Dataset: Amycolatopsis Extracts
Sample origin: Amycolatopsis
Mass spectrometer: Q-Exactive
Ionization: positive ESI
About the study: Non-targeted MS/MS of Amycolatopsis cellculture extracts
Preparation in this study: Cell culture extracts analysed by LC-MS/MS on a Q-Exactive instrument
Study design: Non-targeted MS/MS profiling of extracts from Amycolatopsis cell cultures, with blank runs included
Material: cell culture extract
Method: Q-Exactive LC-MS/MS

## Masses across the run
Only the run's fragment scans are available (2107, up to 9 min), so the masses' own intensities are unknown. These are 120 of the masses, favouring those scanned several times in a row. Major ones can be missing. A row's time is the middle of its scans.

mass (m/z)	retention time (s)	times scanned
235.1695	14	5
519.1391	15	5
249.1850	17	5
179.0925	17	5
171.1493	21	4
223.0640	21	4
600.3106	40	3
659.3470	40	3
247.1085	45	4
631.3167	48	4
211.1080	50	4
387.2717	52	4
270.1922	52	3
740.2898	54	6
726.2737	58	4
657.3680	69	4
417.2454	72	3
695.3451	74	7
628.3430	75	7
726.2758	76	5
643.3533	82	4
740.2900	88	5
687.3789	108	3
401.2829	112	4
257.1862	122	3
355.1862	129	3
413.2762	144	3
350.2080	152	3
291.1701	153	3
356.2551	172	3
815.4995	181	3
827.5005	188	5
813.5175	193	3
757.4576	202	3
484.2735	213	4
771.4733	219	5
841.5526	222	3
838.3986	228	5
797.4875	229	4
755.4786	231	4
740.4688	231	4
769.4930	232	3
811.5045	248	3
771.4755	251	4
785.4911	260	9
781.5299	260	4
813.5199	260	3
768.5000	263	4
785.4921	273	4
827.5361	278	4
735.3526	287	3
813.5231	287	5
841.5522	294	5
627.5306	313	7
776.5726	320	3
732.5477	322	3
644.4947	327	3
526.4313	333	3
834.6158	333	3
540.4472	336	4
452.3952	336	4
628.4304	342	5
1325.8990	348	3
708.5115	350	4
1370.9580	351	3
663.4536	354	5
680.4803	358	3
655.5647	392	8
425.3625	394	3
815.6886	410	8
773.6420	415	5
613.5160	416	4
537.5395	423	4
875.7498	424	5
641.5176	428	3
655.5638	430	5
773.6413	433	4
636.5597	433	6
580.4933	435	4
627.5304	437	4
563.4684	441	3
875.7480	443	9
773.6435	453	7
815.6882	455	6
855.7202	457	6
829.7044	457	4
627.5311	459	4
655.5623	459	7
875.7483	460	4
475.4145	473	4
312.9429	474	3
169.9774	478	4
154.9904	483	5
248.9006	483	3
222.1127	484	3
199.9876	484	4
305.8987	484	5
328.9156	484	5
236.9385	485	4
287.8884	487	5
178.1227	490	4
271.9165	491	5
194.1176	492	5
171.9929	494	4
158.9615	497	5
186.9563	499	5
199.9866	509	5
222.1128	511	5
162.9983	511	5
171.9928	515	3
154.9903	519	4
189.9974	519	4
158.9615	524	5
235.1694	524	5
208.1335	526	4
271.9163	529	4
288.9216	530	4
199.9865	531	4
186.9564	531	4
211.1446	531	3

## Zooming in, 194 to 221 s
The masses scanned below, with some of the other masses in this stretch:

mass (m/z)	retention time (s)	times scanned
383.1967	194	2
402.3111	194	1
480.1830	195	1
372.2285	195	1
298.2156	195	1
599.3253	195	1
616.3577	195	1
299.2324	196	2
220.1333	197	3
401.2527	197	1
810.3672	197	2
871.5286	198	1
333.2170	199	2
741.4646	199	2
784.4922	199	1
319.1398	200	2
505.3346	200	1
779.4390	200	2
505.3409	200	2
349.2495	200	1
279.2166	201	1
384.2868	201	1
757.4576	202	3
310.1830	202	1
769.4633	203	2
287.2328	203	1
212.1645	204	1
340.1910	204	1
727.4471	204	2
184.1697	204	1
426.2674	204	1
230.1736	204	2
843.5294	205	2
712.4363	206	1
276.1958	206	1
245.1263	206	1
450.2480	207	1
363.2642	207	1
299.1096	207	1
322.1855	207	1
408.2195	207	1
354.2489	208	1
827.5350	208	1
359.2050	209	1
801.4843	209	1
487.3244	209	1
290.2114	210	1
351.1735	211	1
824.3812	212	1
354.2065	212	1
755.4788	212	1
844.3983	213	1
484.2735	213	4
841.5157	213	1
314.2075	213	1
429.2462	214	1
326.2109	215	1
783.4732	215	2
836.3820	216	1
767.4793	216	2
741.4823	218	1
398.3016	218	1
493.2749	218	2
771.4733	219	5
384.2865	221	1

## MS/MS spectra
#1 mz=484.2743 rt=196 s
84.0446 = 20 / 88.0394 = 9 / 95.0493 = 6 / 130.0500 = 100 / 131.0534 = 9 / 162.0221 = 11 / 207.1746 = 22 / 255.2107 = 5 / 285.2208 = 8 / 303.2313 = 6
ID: Tentative composition C25H42NO6S+. (p = 0.55).
Peak formulas, by exact mass:
m/z 303.2313 C20H31O2+
m/z 285.2208 C20H29O+
m/z 255.2107 C19H27+
m/z 207.1746 C14H23O+
m/z 162.0221 C5H8NO3S+
m/z 130.0500 C5H8NO3+
m/z 95.0493 C6H7O+
m/z 88.0394 C3H6NO2+
m/z 84.0446 C4H6NO+

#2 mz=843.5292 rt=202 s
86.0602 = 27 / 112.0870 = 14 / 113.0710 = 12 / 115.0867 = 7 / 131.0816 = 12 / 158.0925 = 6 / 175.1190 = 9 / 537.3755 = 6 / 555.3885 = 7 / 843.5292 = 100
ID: By mass alone: 131.0816 C5H11N2O2+, 115.0867 C5H11N2O+, 113.0710 C5H9N2O+, 86.0602 C4H8NO+. Formula: undetermined. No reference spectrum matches.

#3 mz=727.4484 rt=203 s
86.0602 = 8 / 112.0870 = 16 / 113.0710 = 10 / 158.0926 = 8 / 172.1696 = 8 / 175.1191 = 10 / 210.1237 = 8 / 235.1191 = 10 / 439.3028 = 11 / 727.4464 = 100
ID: By mass alone: 113.0710 C5H9N2O+, 86.0602 C4H8NO+. Formula: undetermined. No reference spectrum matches.

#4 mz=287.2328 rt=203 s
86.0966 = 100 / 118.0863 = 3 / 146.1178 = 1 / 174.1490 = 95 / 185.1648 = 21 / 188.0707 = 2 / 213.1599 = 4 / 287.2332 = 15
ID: Ion C15H31N2O3+, likely [M+H]+ of C15H30N2O3; structure open. (p = 0.95). Likely class: Carboxylic acids and derivatives.
Peak formulas, by exact mass:
m/z 287.2332 precursor
m/z 213.1599 C11H21N2O2+ (C4H10O lost)
m/z 185.1648 C10H21N2O+
m/z 174.1490 C9H20NO2+
m/z 86.0966 C5H12N+

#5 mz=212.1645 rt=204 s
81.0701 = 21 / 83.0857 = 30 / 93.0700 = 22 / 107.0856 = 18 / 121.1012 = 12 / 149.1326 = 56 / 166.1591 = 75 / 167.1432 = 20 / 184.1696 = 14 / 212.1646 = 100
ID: The ion is C12H22NO2+. (p = 1.00).
Peak formulas, by exact mass:
m/z 212.1646 precursor
m/z 184.1696 C11H22NO+ (CO lost)
m/z 167.1432 C11H19O+ (CH3NO lost)
m/z 166.1591 C11H20N+ (CH2O2 lost)
m/z 149.1326 C11H17+ (CH5NO2 lost)
m/z 121.1012 C9H13+ (C3H9NO2 lost)
m/z 107.0856 C8H11+
m/z 93.0700 C7H9+
m/z 83.0857 C6H11+
m/z 81.0701 C6H9+

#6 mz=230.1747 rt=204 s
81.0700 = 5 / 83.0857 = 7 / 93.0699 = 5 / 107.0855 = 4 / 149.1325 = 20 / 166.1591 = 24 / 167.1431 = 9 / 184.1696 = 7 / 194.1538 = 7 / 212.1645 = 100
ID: Ion C12H24NO3+, likely [M+H]+ of C12H23NO3; structure open. (p = 0.98). Likely class: Fatty Acyls.
Ranked candidates for C12H23NO3 [M+H]+:
12-amino-12-oxododecanoic acid, NC(=O)CCCCCCCCCCC(=O)O (in silico) (0.21)
something else (0.79)
Peak formulas, by exact mass:
m/z 212.1645 C12H22NO2+ (H2O lost)
m/z 194.1538 C12H20NO+ (2 H2O lost)
m/z 184.1696 C11H22NO+ (CH2O2 lost)
m/z 167.1431 C11H19O+ (CH5NO2 lost)
m/z 166.1591 C11H20N+ (CH2O2 + H2O lost)
m/z 149.1325 C11H17+
m/z 93.0699 C7H9+
m/z 83.0857 C6H11+
m/z 81.0700 C6H9+

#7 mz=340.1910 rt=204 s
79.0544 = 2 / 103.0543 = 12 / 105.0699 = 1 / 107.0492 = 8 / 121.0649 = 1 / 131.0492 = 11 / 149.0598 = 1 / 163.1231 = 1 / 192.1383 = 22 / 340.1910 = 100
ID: The ion is C21H26NO3+. (p = 0.99).
Peak formulas, by exact mass:
m/z 340.1910 precursor
m/z 192.1383 C12H18NO+
m/z 149.0598 C9H9O2+
m/z 131.0492 C9H7O+
m/z 107.0492 C7H7O+
m/z 103.0543 C8H7+
m/z 79.0544 C6H7+

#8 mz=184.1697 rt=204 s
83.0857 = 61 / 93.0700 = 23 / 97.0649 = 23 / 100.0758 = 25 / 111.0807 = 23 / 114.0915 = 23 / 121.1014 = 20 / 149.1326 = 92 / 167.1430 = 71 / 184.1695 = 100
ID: The ion is C11H22NO+. (p = 1.00).
Peak formulas, by exact mass:
m/z 184.1695 precursor
m/z 167.1430 C11H19O+ (NH3 lost)
m/z 149.1326 C11H17+ (H2O + NH3 lost)
m/z 121.1014 C9H13+
m/z 114.0915 C6H12NO+ (C5H10 lost)
m/z 111.0807 C7H11O+ (C4H11N lost)
m/z 100.0758 C5H10NO+ (C6H12 lost)
m/z 97.0649 C6H9O+ (C5H13N lost)
m/z 93.0700 C7H9+
m/z 83.0857 C6H11+

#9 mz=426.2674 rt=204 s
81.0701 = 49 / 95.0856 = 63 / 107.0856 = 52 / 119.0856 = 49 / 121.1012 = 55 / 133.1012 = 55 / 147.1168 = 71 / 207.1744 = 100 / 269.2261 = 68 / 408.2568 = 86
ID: Ion C23H40NO4S+, likely [M+H]+ of C23H39NO4S; structure open. (p = 0.93). Likely class: Prenol lipids.
Peak formulas, by exact mass:
m/z 408.2568 C23H38NO3S+ (H2O lost)
m/z 269.2261 C20H29+
m/z 207.1744 C14H23O+
m/z 147.1168 C11H15+
m/z 133.1012 C10H13+
m/z 121.1012 C9H13+
m/z 119.0856 C9H11+
m/z 107.0856 C8H11+
m/z 95.0856 C7H11+
m/z 81.0701 C6H9+

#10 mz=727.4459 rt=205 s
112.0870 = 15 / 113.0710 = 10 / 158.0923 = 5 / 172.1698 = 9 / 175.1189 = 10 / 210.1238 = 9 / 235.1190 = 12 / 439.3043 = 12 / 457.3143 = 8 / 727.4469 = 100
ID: By mass alone: 158.0923 C6H12N3O2+, 113.0710 C5H9N2O+. Formula: undetermined. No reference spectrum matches.

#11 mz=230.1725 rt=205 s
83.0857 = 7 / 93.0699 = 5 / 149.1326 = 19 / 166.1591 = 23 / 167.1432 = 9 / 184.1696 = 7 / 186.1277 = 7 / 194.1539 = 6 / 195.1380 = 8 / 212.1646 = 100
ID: Formula: undetermined. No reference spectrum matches.

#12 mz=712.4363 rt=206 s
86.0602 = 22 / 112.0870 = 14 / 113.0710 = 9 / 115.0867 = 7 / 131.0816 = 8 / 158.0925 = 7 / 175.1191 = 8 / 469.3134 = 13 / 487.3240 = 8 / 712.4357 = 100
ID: By mass alone: 131.0816 C5H11N2O2+, 115.0867 C5H11N2O+, 113.0710 C5H9N2O+, 86.0602 C4H8NO+. Formula: undetermined. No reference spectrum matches.

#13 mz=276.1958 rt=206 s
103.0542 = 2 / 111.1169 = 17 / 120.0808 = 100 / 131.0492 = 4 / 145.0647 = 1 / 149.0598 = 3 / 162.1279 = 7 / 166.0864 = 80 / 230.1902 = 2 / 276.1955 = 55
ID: Ion C17H26NO2+, likely [M+H]+ of C17H25NO2; structure open. (p = 0.99). Likely class: Carboxylic acids and derivatives.
Ranked candidates for C17H25NO2 [M+H]+:
2-(cyclooctylamino)-3-phenylpropanoic acid, O=C(O)C(Cc1ccccc1)NC1CCCCCCC1 (0.15)
CC1CC(C)(C)CC1NC(Cc1ccccc1)C(=O)O (0.06)
2-(6-methylhept-5-en-2-ylamino)-3-phenylpropanoic acid, CC(C)=CCCC(C)NC(Cc1ccccc1)C(=O)O (0.04)
something else (0.75)
Peak formulas, by exact mass:
m/z 276.1955 precursor
m/z 166.0864 C9H12NO2+
m/z 162.1279 C11H16N+
m/z 120.0808 C8H10N+
m/z 111.1169 C8H15+

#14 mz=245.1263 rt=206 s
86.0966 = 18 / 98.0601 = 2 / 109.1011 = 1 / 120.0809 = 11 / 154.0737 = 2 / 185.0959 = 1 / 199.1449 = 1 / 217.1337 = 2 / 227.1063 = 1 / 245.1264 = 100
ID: By mass alone: 120.0809 C8H10N+, 86.0966 C5H12N+. Formula: undetermined. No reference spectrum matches.

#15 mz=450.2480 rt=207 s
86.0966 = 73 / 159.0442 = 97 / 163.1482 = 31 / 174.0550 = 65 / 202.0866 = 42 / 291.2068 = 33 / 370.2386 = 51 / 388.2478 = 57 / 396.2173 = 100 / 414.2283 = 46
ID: Tentative composition C24H36NO7+. (p = 0.84).
Peak formulas, by exact mass:
m/z 414.2283 C24H32NO5+ (2 H2O lost)
m/z 396.2173 C24H30NO4+ (3 H2O lost)
m/z 388.2478 C23H34NO4+ (CH2O3 lost)
m/z 370.2386 C23H32NO3+ (CH4O4 lost)
m/z 202.0866 C12H12NO2+
m/z 174.0550 C10H8NO2+
m/z 163.1482 C12H19+
m/z 159.0442 C10H7O2+
m/z 86.0966 C5H12N+

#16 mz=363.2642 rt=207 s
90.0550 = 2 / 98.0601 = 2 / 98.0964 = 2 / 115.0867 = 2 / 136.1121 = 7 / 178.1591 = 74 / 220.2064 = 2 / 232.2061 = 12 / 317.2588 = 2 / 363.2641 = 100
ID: The ion is C21H35N2O3+. (p = 0.99).
Peak formulas, by exact mass:
m/z 363.2641 precursor
m/z 232.2061 C16H26N+
m/z 178.1591 C12H20N+
m/z 136.1121 C9H14N+

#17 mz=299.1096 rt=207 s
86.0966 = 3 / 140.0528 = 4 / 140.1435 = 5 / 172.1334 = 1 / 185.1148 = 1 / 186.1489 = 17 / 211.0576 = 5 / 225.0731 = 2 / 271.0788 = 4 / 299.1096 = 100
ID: Losses from the precursor: C2H4 to 271.0788. By mass alone: 86.0966 C5H12N+. Formula: undetermined. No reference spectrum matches.

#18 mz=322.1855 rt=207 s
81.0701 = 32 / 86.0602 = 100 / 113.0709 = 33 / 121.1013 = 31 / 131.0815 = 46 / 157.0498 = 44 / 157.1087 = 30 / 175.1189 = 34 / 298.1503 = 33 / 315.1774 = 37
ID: Tentative composition C14H28NO7+. A better scan would help confirm this. (p = 0.89).
Peak formulas, by exact mass:
m/z 157.0498 C7H9O4+
m/z 121.1013 C9H13+
m/z 81.0701 C6H9+

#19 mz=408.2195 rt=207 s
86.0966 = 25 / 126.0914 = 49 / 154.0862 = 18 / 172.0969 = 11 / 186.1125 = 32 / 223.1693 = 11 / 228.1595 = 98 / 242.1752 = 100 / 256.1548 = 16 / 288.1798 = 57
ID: By mass alone: 86.0966 C5H12N+. Formula: undetermined. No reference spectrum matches.

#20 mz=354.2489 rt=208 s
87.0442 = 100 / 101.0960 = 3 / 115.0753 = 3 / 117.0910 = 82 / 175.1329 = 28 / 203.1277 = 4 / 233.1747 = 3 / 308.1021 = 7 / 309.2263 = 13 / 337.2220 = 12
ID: Ion C16H36NO7+, likely [M+NH4]+ of C16H32O7; structure open. (p = 0.98).
Ranked candidates for C16H32O7 [M+NH4]+:
CC(O)COC(C)COC(C)COC(C)COC(C)COC=O (in silico) (0.08)
O=COCCCOCCCOCCCOCCCOCCCO (in silico) (0.06)
something else (0.86)
Peak formulas, by exact mass:
m/z 337.2220 C16H33O7+ (NH3 lost)
m/z 309.2263 C15H33O6+ (CH3NO lost)
m/z 175.1329 C9H19O3+
m/z 117.0910 C6H13O2+
m/z 87.0442 C4H7O2+

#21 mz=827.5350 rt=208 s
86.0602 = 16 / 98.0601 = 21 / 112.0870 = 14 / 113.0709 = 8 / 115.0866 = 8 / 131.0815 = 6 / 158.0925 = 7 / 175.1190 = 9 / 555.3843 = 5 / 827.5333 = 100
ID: Ion C38H71N10O10+, likely [M+H]+ of C38H70N10O10; structure open. (p = 0.86).
Peak formulas, by exact mass:
m/z 827.5333 precursor
m/z 175.1190 C6H15N4O2+
m/z 158.0925 C6H12N3O2+
m/z 131.0815 C5H11N2O2+
m/z 115.0866 C5H11N2O+
m/z 113.0709 C5H9N2O+
m/z 112.0870 C5H10N3+
m/z 98.0601 C5H8NO+
m/z 86.0602 C4H8NO+

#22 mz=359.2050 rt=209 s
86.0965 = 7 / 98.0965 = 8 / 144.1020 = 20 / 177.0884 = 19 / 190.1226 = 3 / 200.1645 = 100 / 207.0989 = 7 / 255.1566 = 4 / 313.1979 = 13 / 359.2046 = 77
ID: Elutes with scan 20, and together they fit one molecule, C16H32O7, as [M+NH4]+ there and [M+Na]+ here. So this ion is probably C16H32NaO7+.

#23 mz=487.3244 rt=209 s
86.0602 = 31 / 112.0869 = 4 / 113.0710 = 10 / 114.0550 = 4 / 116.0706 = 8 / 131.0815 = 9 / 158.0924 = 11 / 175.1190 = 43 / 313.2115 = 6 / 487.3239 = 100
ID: Tentative composition C22H43N6O6+. (p = 0.65).
Peak formulas, by exact mass:
m/z 487.3239 precursor
m/z 313.2115 C16H29N2O4+
m/z 175.1190 C6H15N4O2+
m/z 158.0924 C6H12N3O2+
m/z 131.0815 C5H11N2O2+
m/z 116.0706 C5H10NO2+
m/z 114.0550 C5H8NO2+
m/z 113.0710 C5H9N2O+
m/z 112.0869 C5H10N3+
m/z 86.0602 C4H8NO+

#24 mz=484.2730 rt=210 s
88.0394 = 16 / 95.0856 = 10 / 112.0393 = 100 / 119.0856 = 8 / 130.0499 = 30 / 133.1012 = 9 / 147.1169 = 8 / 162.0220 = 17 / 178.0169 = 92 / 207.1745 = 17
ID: Ion C25H42NO6S+, likely [M+H]+ of C25H41NO6S; structure open. (p = 0.93). Likely class: Prenol lipids.
Peak formulas, by exact mass:
m/z 207.1745 C14H23O+
m/z 178.0169 C5H8NO4S+
m/z 162.0220 C5H8NO3S+
m/z 147.1169 C11H15+
m/z 133.1012 C10H13+
m/z 130.0499 C5H8NO3+
m/z 119.0856 C9H11+
m/z 112.0393 C5H6NO2+
m/z 95.0856 C7H11+
m/z 88.0394 C3H6NO2+

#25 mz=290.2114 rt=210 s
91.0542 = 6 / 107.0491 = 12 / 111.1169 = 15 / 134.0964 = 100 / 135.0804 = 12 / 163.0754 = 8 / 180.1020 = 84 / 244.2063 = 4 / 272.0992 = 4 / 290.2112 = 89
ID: Ion C18H28NO2+, likely [M+H]+ of C18H27NO2; structure open. (p = 0.96).
Peak formulas, by exact mass:
m/z 290.2112 precursor
m/z 244.2063 C17H26N+ (CH2O2 lost)
m/z 180.1020 C10H14NO2+
m/z 163.0754 C10H11O2+
m/z 135.0804 C9H11O+
m/z 134.0964 C9H12N+
m/z 111.1169 C8H15+
m/z 107.0491 C7H7O+
m/z 91.0542 C7H7+

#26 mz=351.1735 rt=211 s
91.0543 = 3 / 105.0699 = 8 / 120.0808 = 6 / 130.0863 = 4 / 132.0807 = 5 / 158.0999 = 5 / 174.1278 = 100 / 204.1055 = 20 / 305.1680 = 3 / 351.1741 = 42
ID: The ion is C18H27N2O3S+. (p = 0.99). Likely class: Carboxylic acids and derivatives.
Peak formulas, by exact mass:
m/z 351.1741 precursor
m/z 204.1055 C9H18NO2S+
m/z 174.1278 C12H16N+
m/z 158.0999 C8H16NS+
m/z 132.0807 C9H10N+
m/z 120.0808 C8H10N+
m/z 105.0699 C8H9+

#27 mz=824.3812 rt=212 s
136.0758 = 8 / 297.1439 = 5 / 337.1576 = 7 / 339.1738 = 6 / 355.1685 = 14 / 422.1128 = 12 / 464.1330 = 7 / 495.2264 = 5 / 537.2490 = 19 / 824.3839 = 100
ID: Formula: undetermined. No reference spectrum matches.

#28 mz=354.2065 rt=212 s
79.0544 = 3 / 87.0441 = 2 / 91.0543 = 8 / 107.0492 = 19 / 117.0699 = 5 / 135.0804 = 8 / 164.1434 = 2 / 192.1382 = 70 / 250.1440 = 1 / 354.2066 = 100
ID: The ion is C22H28NO3+. (p = 0.97).
Peak formulas, by exact mass:
m/z 354.2066 precursor
m/z 192.1382 C12H18NO+
m/z 135.0804 C9H11O+
m/z 117.0699 C9H9+
m/z 107.0492 C7H7O+
m/z 91.0543 C7H7+
m/z 79.0544 C6H7+

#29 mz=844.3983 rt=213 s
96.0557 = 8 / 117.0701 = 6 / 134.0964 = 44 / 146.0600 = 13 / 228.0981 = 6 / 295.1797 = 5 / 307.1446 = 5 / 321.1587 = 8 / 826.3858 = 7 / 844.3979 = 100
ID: Tentative composition C42H54N9O10+. (p = 0.60).
Peak formulas, by exact mass:
m/z 844.3979 precursor
m/z 826.3858 C42H52N9O9+ (H2O lost)
m/z 307.1446 C19H19N2O2+
m/z 295.1797 C19H23N2O+
m/z 146.0600 C9H8NO+
m/z 134.0964 C9H12N+
m/z 117.0701 C9H9+
m/z 96.0557 C4H6N3+

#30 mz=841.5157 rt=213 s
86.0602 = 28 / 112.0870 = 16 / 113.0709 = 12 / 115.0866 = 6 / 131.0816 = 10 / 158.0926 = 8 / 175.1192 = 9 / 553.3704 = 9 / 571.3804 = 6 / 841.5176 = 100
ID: By mass alone: 131.0816 C5H11N2O2+, 115.0866 C5H11N2O+, 113.0709 C5H9N2O+, 86.0602 C4H8NO+. Formula: undetermined. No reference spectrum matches.

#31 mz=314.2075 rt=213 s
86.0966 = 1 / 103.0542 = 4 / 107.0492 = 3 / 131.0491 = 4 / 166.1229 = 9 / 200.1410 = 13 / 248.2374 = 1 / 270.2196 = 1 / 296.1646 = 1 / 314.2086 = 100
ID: Tentative formulas, best first: C15H28N3O4+ 0.52. The first would be C15H27N3O4 as [M+H]+. If C15H28N3O4+: assigned product ions: 166.1229 C10H16NO+, 131.0491 C9H7O+, 107.0492 C7H7O+, 103.0542 C8H7+, 86.0966 C5H12N+. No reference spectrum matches.

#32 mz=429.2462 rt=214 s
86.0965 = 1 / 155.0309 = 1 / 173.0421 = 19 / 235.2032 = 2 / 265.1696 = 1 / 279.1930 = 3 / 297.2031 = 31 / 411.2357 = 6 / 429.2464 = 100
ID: Ion C20H38NaO8+, likely [M+Na]+ of C20H38O8; structure open. (p = 0.99).
Peak formulas, by exact mass:
m/z 429.2464 precursor
m/z 411.2357 C20H36NaO7+ (H2O lost)
m/z 297.2031 C15H30NaO4+
m/z 279.1930 C15H28NaO3+
m/z 235.2032 C14H28NaO+
m/z 173.0421 C5H10NaO5+

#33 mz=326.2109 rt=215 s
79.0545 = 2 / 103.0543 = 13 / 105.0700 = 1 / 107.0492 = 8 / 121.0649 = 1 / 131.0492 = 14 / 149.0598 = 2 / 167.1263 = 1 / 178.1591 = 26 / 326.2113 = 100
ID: The ion is C21H28NO2+. (p = 0.99). Likely class: Phenylpropanoic acids.
Peak formulas, by exact mass:
m/z 326.2113 precursor
m/z 178.1591 C12H20N+
m/z 149.0598 C9H9O2+
m/z 131.0492 C9H7O+
m/z 107.0492 C7H7O+
m/z 103.0543 C8H7+
m/z 79.0545 C6H7+

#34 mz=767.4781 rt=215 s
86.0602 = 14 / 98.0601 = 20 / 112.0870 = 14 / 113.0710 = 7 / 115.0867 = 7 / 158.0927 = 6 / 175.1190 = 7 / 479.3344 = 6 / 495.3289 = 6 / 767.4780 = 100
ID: By mass alone: 115.0867 C5H11N2O+, 113.0710 C5H9N2O+, 86.0602 C4H8NO+. Formula: undetermined. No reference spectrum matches.

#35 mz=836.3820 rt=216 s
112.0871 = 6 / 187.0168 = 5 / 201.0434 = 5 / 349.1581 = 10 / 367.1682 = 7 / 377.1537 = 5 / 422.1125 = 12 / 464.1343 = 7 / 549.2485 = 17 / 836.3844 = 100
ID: Formula: undetermined. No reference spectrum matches.

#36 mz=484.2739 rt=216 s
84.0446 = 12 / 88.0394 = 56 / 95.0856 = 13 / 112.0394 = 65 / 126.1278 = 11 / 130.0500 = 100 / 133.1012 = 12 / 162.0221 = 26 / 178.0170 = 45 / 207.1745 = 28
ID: Ion C25H42NO6S+, likely [M+H]+ of C25H41NO6S; structure open. (p = 0.92). Likely class: Prenol lipids.
Peak formulas, by exact mass:
m/z 207.1745 C14H23O+
m/z 178.0170 C5H8NO4S+
m/z 162.0221 C5H8NO3S+
m/z 133.1012 C10H13+
m/z 130.0500 C5H8NO3+
m/z 126.1278 C8H16N+
m/z 112.0394 C5H6NO2+
m/z 95.0856 C7H11+
m/z 88.0394 C3H6NO2+
m/z 84.0446 C4H6NO+

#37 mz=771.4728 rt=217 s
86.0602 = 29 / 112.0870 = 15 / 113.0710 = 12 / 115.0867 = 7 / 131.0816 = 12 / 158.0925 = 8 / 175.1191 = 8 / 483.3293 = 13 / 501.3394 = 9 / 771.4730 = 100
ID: Tentative composition C34H63N10O10+. (p = 0.79).
Peak formulas, by exact mass:
m/z 771.4730 precursor
m/z 175.1191 C6H15N4O2+
m/z 158.0925 C6H12N3O2+
m/z 131.0816 C5H11N2O2+
m/z 115.0867 C5H11N2O+
m/z 113.0710 C5H9N2O+
m/z 112.0870 C5H10N3+
m/z 86.0602 C4H8NO+

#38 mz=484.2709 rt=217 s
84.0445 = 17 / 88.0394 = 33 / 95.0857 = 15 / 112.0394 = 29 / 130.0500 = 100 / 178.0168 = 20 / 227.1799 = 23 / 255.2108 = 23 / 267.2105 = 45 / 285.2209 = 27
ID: Ion C25H42NO6S+, likely [M+H]+ of C25H41NO6S; structure open. A better scan would help confirm this. (p = 0.86).
Peak formulas, by exact mass:
m/z 285.2209 C20H29O+
m/z 267.2105 C20H27+
m/z 255.2108 C19H27+
m/z 227.1799 C17H23+
m/z 178.0168 C5H8NO4S+
m/z 130.0500 C5H8NO3+
m/z 112.0394 C5H6NO2+
m/z 95.0857 C7H11+
m/z 88.0394 C3H6NO2+
m/z 84.0445 C4H6NO+

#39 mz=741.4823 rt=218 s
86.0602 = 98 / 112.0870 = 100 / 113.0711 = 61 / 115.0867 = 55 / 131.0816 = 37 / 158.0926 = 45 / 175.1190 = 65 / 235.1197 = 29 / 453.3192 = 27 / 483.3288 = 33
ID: By mass alone: 131.0816 C5H11N2O2+, 115.0867 C5H11N2O+, 113.0711 C5H9N2O+, 86.0602 C4H8NO+. Formula: undetermined. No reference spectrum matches.

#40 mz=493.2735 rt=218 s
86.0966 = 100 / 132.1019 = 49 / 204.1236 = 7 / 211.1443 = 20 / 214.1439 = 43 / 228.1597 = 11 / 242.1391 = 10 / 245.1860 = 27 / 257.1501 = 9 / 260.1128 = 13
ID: By mass alone: 86.0966 C5H12N+. Tentative formulas, best first: C22H41N2O10+ 0.24. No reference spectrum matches.

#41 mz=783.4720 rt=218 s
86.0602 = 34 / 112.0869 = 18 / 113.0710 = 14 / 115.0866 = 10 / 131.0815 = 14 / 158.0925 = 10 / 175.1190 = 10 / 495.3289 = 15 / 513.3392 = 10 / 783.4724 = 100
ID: By mass alone: 131.0815 C5H11N2O2+, 115.0866 C5H11N2O+, 113.0710 C5H9N2O+, 86.0602 C4H8NO+. Formula: undetermined. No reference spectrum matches.

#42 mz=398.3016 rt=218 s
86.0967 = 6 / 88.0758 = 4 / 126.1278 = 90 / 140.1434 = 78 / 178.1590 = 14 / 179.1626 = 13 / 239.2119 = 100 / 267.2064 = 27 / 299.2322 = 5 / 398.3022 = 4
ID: Tentative composition C21H40N3O4+. (p = 0.68).
Peak formulas, by exact mass:
m/z 398.3022 precursor
m/z 299.2322 C16H31N2O3+ (C5H9NO lost)
m/z 267.2064 C15H27N2O2+
m/z 239.2119 C14H27N2O+
m/z 178.1590 C12H20N+
m/z 140.1434 C9H18N+
m/z 126.1278 C8H16N+
m/z 86.0967 C5H12N+

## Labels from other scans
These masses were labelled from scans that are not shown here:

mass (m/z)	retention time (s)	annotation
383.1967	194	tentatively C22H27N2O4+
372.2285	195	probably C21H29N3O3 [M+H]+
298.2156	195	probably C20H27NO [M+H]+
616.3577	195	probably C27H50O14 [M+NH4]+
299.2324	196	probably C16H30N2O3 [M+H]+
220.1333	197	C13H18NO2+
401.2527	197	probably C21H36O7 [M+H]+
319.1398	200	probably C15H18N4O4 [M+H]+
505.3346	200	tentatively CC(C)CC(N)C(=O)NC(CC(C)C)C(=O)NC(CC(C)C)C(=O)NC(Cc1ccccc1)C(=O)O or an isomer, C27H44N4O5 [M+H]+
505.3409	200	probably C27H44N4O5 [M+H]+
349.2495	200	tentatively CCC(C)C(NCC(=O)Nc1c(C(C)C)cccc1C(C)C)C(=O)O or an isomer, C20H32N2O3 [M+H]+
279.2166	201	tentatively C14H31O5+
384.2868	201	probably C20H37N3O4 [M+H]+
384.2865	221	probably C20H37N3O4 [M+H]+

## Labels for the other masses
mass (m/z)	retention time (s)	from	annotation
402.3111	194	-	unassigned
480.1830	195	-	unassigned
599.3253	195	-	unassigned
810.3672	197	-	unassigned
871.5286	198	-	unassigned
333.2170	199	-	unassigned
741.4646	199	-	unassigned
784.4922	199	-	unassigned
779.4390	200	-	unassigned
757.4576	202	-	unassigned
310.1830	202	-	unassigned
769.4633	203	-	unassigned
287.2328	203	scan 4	probably C15H30N2O3 [M+H]+
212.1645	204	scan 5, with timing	probably [M+H-H2O]+ of the molecule that gives 230.1736 (C12H23NO3)
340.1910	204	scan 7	C21H26NO3+
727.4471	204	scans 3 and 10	unassigned
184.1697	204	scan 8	C11H22NO+
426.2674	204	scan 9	probably C23H39NO4S [M+H]+
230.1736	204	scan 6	probably C12H23NO3 [M+H]+
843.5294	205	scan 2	unassigned
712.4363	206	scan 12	unassigned
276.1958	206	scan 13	probably C17H25NO2 [M+H]+
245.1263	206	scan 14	unassigned
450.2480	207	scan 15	tentatively C24H36NO7+
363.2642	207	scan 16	C21H35N2O3+
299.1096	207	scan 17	unassigned
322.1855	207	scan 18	tentatively C14H28NO7+
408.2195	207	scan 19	unassigned
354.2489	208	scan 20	probably C16H32O7 [M+NH4]+
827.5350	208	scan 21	probably C38H70N10O10 [M+H]+
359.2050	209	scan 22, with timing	probably [M+Na]+ of the molecule that gives 354.2489 (C16H32O7)
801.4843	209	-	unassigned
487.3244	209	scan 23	tentatively C22H43N6O6+
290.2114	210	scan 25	probably C18H27NO2 [M+H]+
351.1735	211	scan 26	C18H27N2O3S+
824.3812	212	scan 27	unassigned
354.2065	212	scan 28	C22H28NO3+
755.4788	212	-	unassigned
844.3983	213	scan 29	tentatively C42H54N9O10+
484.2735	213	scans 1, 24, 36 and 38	probably C25H41NO6S [M+H]+
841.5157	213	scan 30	unassigned
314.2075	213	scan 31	unassigned
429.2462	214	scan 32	probably C20H38O8 [M+Na]+
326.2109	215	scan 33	C21H28NO2+
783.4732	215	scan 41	unassigned
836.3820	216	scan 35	unassigned
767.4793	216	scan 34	unassigned
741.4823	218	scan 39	unassigned
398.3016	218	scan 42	tentatively C21H40N3O4+
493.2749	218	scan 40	unassigned
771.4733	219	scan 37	tentatively C34H63N10O10+

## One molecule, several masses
- At 204 s, 2 masses probably come from one molecule, C12H23NO3: 230.1736 [M+H]+ and 212.1645 [M+H-H2O]+.
- At 208 s, 2 masses probably come from one molecule, C16H32O7: 354.2489 [M+NH4]+ and 359.2050 [M+Na]+.